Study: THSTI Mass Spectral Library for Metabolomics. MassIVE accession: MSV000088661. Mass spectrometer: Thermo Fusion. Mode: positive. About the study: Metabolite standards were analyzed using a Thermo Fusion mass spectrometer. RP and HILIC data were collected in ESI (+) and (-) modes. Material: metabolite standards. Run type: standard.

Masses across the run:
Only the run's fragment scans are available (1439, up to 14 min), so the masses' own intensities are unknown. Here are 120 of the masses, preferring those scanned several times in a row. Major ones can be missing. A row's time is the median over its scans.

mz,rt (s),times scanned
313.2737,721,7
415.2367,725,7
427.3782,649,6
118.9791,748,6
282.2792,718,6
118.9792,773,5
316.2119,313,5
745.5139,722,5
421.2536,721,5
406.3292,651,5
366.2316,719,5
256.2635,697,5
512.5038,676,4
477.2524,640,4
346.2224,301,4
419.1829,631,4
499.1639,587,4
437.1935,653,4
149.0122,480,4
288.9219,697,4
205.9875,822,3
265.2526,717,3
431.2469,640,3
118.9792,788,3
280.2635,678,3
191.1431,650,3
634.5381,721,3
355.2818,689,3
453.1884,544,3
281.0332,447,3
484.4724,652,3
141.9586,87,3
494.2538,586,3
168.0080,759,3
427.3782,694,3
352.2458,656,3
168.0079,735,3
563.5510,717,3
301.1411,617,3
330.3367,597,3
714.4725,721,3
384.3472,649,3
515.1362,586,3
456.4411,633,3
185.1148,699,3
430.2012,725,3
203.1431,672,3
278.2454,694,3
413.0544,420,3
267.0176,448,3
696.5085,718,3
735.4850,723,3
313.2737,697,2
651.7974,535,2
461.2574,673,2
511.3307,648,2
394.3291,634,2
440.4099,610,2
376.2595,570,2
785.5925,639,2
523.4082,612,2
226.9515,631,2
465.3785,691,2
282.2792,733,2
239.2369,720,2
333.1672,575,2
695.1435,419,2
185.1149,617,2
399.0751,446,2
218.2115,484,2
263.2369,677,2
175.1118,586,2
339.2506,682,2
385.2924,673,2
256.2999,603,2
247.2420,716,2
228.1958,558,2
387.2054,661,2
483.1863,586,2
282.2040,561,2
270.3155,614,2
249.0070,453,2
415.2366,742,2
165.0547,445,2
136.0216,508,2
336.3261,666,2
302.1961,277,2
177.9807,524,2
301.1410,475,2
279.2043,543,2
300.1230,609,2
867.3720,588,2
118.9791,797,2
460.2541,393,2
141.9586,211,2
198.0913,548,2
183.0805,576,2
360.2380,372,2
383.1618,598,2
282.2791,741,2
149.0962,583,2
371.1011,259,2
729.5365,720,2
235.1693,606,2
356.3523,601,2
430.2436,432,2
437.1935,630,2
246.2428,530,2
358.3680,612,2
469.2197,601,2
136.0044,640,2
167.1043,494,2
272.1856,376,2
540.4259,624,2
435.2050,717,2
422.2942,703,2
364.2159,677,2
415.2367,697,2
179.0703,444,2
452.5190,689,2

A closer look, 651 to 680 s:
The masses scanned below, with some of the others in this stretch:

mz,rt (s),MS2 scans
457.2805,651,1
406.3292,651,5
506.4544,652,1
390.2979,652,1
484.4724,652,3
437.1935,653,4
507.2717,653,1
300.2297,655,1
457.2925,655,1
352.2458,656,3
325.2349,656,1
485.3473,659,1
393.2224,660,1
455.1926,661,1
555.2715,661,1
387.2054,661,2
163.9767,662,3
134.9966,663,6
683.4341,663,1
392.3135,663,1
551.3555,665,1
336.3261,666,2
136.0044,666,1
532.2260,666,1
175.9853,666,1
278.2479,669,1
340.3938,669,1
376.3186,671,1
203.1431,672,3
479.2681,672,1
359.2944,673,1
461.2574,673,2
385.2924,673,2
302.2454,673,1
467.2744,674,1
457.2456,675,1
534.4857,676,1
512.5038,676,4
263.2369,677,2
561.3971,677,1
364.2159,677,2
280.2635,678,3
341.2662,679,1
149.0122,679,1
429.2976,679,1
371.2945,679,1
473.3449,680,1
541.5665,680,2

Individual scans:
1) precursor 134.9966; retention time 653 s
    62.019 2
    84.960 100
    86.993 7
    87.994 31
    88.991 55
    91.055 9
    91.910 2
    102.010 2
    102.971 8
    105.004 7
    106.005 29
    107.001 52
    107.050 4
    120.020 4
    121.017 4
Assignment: Reads as calcium adduct ion (CaC2H7O4+). Confidence 0.92.

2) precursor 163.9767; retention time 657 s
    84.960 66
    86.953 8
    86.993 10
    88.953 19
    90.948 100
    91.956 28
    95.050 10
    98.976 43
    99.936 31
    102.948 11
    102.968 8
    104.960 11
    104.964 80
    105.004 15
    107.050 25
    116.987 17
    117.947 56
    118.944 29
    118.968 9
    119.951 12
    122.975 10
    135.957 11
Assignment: Reads as inorganic or metal-containing ion. Confidence 0.80.

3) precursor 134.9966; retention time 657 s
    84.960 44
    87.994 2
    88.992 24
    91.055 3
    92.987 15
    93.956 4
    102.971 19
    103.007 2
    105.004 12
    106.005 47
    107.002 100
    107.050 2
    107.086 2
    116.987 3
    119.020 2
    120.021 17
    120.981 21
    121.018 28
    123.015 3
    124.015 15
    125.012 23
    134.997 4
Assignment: Reads as calcium adduct ion (CaC2H7O4+). Confidence 0.91.

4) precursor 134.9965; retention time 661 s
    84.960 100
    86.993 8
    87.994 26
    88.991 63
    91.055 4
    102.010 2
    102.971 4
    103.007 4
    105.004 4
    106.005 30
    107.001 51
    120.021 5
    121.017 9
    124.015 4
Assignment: Reads as calcium adduct ion (CaC2H7O4+). Confidence 0.92.

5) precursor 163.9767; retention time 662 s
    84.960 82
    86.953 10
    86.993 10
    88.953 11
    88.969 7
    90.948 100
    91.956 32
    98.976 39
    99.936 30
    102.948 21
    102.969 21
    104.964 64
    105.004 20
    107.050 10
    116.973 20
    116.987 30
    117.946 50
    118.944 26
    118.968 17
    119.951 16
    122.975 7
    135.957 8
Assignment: Reads as inorganic or metal-containing ion. Confidence 0.80.

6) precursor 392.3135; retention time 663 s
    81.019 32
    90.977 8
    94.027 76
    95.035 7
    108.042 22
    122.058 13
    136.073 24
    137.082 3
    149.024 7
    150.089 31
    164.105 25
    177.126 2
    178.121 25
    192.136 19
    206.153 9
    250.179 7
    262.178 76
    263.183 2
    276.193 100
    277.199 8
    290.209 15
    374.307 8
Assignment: Likely formula C22H43NO3 ([M+Na]+, ion C22H43NNaO3+). Confidence 0.77.
Annotated peaks:
m/z 94.027 C3H5NNaO+
m/z 108.042 C4H7NNaO+
m/z 122.058 C5H9NNaO+
m/z 136.073 C6H11NNaO+
m/z 150.089 C7H13NNaO+
m/z 164.105 C8H15NNaO+
m/z 178.121 C9H17NNaO+
m/z 192.136 C10H19NNaO+
m/z 250.179 C13H25NNaO2+ (C9H18O lost)
m/z 262.178 C14H25NNaO2+ (C8H18O lost)
m/z 276.193 C15H27NNaO2+ (C7H16O lost)
m/z 290.209 C16H29NNaO2+ (C6H14O lost)

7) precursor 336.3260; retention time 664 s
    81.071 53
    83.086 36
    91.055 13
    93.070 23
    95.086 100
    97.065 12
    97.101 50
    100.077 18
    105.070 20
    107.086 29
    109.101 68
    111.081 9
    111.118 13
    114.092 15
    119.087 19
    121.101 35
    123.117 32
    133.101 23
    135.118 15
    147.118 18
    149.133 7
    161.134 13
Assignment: A weak lead: FA 22:2 amide, C22H41NO, [M+H]+. Confidence 0.74.
Annotated peaks:
m/z 81.071 C6H9+
m/z 83.086 C6H11+
m/z 91.055 C7H7+
m/z 93.070 C7H9+
m/z 95.086 C7H11+
m/z 97.065 C6H9O+
m/z 97.101 C7H13+
m/z 100.077 C5H10NO+
m/z 105.070 C8H9+
m/z 107.086 C8H11+
m/z 109.101 C8H13+
m/z 111.081 C7H11O+
m/z 111.118 C8H15+
m/z 114.092 C6H12NO+
m/z 119.087 C9H11+
m/z 121.101 C9H13+
m/z 123.117 C9H15+
m/z 133.101 C10H13+
m/z 135.118 C10H15+
m/z 147.118 C11H15+
m/z 149.133 C11H17+ (C11H25NO lost)
m/z 161.134 C12H17+

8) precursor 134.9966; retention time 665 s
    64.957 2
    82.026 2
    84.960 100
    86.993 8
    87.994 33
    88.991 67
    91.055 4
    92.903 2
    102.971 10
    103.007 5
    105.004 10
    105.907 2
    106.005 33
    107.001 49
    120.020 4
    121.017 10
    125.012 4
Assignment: Reads as calcium adduct ion (CaC2H7O4+). Confidence 0.92.

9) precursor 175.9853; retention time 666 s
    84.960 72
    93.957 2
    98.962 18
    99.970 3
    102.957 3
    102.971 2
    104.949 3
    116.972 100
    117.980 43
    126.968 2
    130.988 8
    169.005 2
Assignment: Reads as inorganic or metal-containing ion. Confidence 0.80.

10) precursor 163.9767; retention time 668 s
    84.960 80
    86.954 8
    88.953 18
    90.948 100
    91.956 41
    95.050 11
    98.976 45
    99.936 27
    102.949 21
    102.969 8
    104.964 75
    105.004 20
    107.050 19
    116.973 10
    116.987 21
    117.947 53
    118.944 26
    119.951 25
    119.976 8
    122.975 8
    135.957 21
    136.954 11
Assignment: Reads as inorganic or metal-containing ion. Confidence 0.80.

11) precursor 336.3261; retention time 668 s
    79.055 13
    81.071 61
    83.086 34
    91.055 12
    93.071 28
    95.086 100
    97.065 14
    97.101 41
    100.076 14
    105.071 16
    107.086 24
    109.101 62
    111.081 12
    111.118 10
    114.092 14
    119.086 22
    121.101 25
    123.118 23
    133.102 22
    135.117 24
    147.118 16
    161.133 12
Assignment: Likely formula C22H41NO ([M+H]+, ion C22H42NO+). Confidence 0.94.
Annotated peaks:
m/z 79.055 C6H7+
m/z 81.071 C6H9+
m/z 83.086 C6H11+
m/z 91.055 C7H7+
m/z 93.071 C7H9+
m/z 95.086 C7H11+
m/z 97.065 C6H9O+
m/z 97.101 C7H13+
m/z 100.076 C5H10NO+
m/z 105.071 C8H9+
m/z 107.086 C8H11+
m/z 109.101 C8H13+
m/z 111.081 C7H11O+
m/z 111.118 C8H15+
m/z 114.092 C6H12NO+
m/z 119.086 C9H11+
m/z 121.101 C9H13+
m/z 123.118 C9H15+
m/z 133.102 C10H13+
m/z 135.117 C10H15+
m/z 147.118 C11H15+
m/z 161.133 C12H17+

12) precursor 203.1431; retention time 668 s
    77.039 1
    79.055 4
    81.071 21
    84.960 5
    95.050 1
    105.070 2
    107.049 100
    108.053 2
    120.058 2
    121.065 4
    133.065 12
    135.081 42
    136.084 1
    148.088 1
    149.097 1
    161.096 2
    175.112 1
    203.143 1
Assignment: The ion is C14H19O+. Confidence 1.00.
Annotated peaks:
m/z 81.071 C6H9+ (C8H10O lost)
m/z 107.049 C7H7O+ (C7H12 lost)
m/z 121.065 C8H9O+ (C6H10 lost)
m/z 133.065 C9H9O+ (C5H10 lost)
m/z 135.081 C9H11O+ (C5H8 lost)
m/z 203.143 C14H19O+ precursor

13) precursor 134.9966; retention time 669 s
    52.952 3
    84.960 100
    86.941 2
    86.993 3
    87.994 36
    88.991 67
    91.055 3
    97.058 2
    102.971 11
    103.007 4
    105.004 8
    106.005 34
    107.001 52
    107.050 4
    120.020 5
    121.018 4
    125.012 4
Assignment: Reads as calcium adduct ion (CaC2H7O4+). Confidence 0.92.

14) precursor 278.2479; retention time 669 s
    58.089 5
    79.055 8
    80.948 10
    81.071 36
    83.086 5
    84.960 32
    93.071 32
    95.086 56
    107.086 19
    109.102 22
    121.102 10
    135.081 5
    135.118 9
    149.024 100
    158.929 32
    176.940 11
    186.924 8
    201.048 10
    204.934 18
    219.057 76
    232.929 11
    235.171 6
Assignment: Tentative composition C18H32NO+. Much of the strong signal is not assigned to this ion.

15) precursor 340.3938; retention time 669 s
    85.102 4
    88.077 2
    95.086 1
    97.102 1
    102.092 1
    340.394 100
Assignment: Tentative composition C23H50N+. Confidence 0.71.
Annotated peaks:
m/z 85.102 C6H13+
m/z 97.102 C7H13+
m/z 340.394 C23H50N+ precursor

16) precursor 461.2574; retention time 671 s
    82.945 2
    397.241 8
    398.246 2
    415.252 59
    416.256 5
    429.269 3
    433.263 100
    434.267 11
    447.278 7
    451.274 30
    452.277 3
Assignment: Precursor loses CO to 433.263, CH2O2 to 415.252. Ranked ion formulas (unconfirmed): C23H41O7S+, score 0.09.

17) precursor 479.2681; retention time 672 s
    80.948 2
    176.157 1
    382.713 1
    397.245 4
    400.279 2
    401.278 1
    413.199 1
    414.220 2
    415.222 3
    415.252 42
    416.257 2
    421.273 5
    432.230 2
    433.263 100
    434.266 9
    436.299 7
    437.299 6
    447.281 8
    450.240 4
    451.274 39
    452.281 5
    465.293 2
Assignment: Precursor loses CO to 451.274, CH2O2 to 433.263, CH2O2 + H2O to 415.252.

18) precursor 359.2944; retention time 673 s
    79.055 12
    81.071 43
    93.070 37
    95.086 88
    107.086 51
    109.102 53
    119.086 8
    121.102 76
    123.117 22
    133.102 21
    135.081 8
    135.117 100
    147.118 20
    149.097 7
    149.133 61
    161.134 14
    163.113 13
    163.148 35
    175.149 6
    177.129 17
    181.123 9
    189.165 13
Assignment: [M+H-H2O]+ of C24H40O3; best candidate, uncertain: Lithocholic acid, CC(CCC(=O)O)C1CCC2C3CCC4CC(O)CCC4(C)C3CCC12C. Confidence 0.60. Likely class: Steroids and steroid derivatives.
Annotated peaks:
m/z 79.055 C6H7+
m/z 81.071 C6H9+
m/z 93.070 C7H9+
m/z 95.086 C7H11+
m/z 107.086 C8H11+
m/z 109.102 C8H13+
m/z 119.086 C9H11+
m/z 121.102 C9H13+
m/z 123.117 C9H15+
m/z 133.102 C10H13+
m/z 135.081 C9H11O+
m/z 135.117 C10H15+
m/z 147.118 C11H15+
m/z 149.097 C10H13O+
m/z 149.133 C11H17+
m/z 161.134 C12H17+ (C12H22O2 lost)
m/z 163.113 C11H15O+ (C13H24O lost)
m/z 163.148 C12H19+ (C12H20O2 lost)
m/z 175.149 C13H19+ (C11H20O2 lost)
m/z 181.123 C11H17O2+ (C13H22 lost)
m/z 189.165 C14H21+ (C10H18O2 lost)
Candidates for C24H40O3 [M+H-H2O]+, with the chance of each:
Lithocholic acid, CC(CCC(=O)O)C1CCC2C3CCC4CC(O)CCC4(C)C3CCC12C 60%
CC(CCC(=O)O)C1CCC2C3CCC4CCCC(O)C4(C)C3CCC12C 4%
7alpha-Hydroxy-5beta-cholan-24-oic Acid, CC(CCC(=O)O)C1CCC2C3C(O)CC4CCCCC4(C)C3CCC12C 3%
none of these 33%

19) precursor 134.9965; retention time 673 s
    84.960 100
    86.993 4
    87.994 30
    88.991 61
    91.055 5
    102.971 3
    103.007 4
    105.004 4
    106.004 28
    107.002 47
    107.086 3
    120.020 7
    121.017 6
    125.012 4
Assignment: Reads as calcium adduct ion (CaC2H7O4+). Confidence 0.92.

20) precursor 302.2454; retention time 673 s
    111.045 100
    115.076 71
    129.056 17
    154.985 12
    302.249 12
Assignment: The ion is C18H33NNaO+. This ion alone may not settle the call. Much of the strong signal is not assigned to this ion.

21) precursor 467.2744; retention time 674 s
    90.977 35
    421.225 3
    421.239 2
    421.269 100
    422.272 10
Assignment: Precursor loses CH2O2 to 421.269. Ranked ion formulas (unconfirmed): C26H44O3PS+, score 0.12.

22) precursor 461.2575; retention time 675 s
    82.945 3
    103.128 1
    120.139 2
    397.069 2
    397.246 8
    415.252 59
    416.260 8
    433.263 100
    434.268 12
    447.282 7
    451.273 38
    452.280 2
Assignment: Precursor loses CO to 433.263, CH2O2 to 415.252.

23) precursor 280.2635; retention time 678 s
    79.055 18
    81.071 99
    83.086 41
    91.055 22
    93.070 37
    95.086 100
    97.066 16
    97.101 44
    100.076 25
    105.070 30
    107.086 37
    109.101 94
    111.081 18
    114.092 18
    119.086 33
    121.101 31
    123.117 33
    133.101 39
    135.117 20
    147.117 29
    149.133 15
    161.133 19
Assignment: A weak lead: FA 18:2 amide, C18H33NO, [M+H]+. Confidence 0.65.
Annotated peaks:
m/z 79.055 C6H7+
m/z 81.071 C6H9+ (C12H25NO lost)
m/z 83.086 C6H11+ (C12H23NO lost)
m/z 91.055 C7H7+
m/z 93.070 C7H9+ (C11H25NO lost)
m/z 95.086 C7H11+ (C11H23NO lost)
m/z 97.066 C6H9O+ (C12H25N lost)
m/z 97.101 C7H13+ (C11H21NO lost)
m/z 100.076 C5H10NO+ (C13H24 lost)
m/z 105.070 C8H9+
m/z 107.086 C8H11+ (C10H23NO lost)
m/z 109.101 C8H13+ (C10H21NO lost)
m/z 111.081 C7H11O+ (C11H23N lost)
m/z 114.092 C6H12NO+ (C12H22 lost)
m/z 119.086 C9H11+
m/z 121.101 C9H13+ (C9H21NO lost)
m/z 123.117 C9H15+ (C9H19NO lost)
m/z 133.101 C10H13+
m/z 135.117 C10H15+ (C8H19NO lost)
m/z 147.117 C11H15+
m/z 149.133 C11H17+ (C7H17NO lost)

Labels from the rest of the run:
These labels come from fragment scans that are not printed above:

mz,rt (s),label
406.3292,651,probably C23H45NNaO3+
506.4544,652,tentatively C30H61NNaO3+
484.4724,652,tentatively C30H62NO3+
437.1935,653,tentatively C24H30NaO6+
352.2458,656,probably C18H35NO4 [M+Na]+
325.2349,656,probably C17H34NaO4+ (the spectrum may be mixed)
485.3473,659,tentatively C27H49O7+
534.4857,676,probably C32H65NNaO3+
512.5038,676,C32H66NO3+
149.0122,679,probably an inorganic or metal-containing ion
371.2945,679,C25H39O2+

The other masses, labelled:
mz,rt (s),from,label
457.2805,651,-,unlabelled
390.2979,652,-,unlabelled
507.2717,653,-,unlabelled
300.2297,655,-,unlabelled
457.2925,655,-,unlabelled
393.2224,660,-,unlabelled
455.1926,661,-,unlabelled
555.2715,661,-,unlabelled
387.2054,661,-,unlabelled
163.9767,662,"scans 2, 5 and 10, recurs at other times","probably an inorganic or metal-containing ion (perhaps background, or a peak's tail)"
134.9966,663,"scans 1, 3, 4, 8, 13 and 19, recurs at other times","probably a calcium adduct ion (perhaps background, or a peak's tail)"
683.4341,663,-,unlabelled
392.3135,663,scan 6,probably C22H43NO3 [M+Na]+
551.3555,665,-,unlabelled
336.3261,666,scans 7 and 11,"tentatively FA 22:2 amide, C22H41NO [M+H]+, usually a lab contaminant"
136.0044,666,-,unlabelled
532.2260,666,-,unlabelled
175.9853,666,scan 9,probably an inorganic or metal-containing ion
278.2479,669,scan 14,tentatively C18H32NO+ (the spectrum may be mixed)
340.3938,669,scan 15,tentatively C23H50N+
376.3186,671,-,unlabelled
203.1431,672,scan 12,C14H19O+
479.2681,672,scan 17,unlabelled
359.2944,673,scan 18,"tentatively Lithocholic acid, C24H40O3 [M+H-H2O]+"
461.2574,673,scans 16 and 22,unlabelled
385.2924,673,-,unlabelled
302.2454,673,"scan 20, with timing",probably [M+Na]+ of the molecule that gives 280.2635 (tentatively FA 18:2 amide)
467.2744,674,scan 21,unlabelled
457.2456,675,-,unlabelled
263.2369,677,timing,probably [M+H-NH3]+ of the molecule that gives 280.2635 (tentatively FA 18:2 amide)
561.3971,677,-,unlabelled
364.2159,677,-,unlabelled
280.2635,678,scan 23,"tentatively FA 18:2 amide, C18H33NO [M+H]+"
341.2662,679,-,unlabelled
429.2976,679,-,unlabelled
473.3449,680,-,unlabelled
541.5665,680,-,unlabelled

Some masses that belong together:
- At 678 s, 3 masses probably come from one molecule, tentatively FA 18:2 amide (C18H33NO): 280.2635 [M+H]+, 302.2454 [M+Na]+ and 263.2369 [M+H-NH3]+.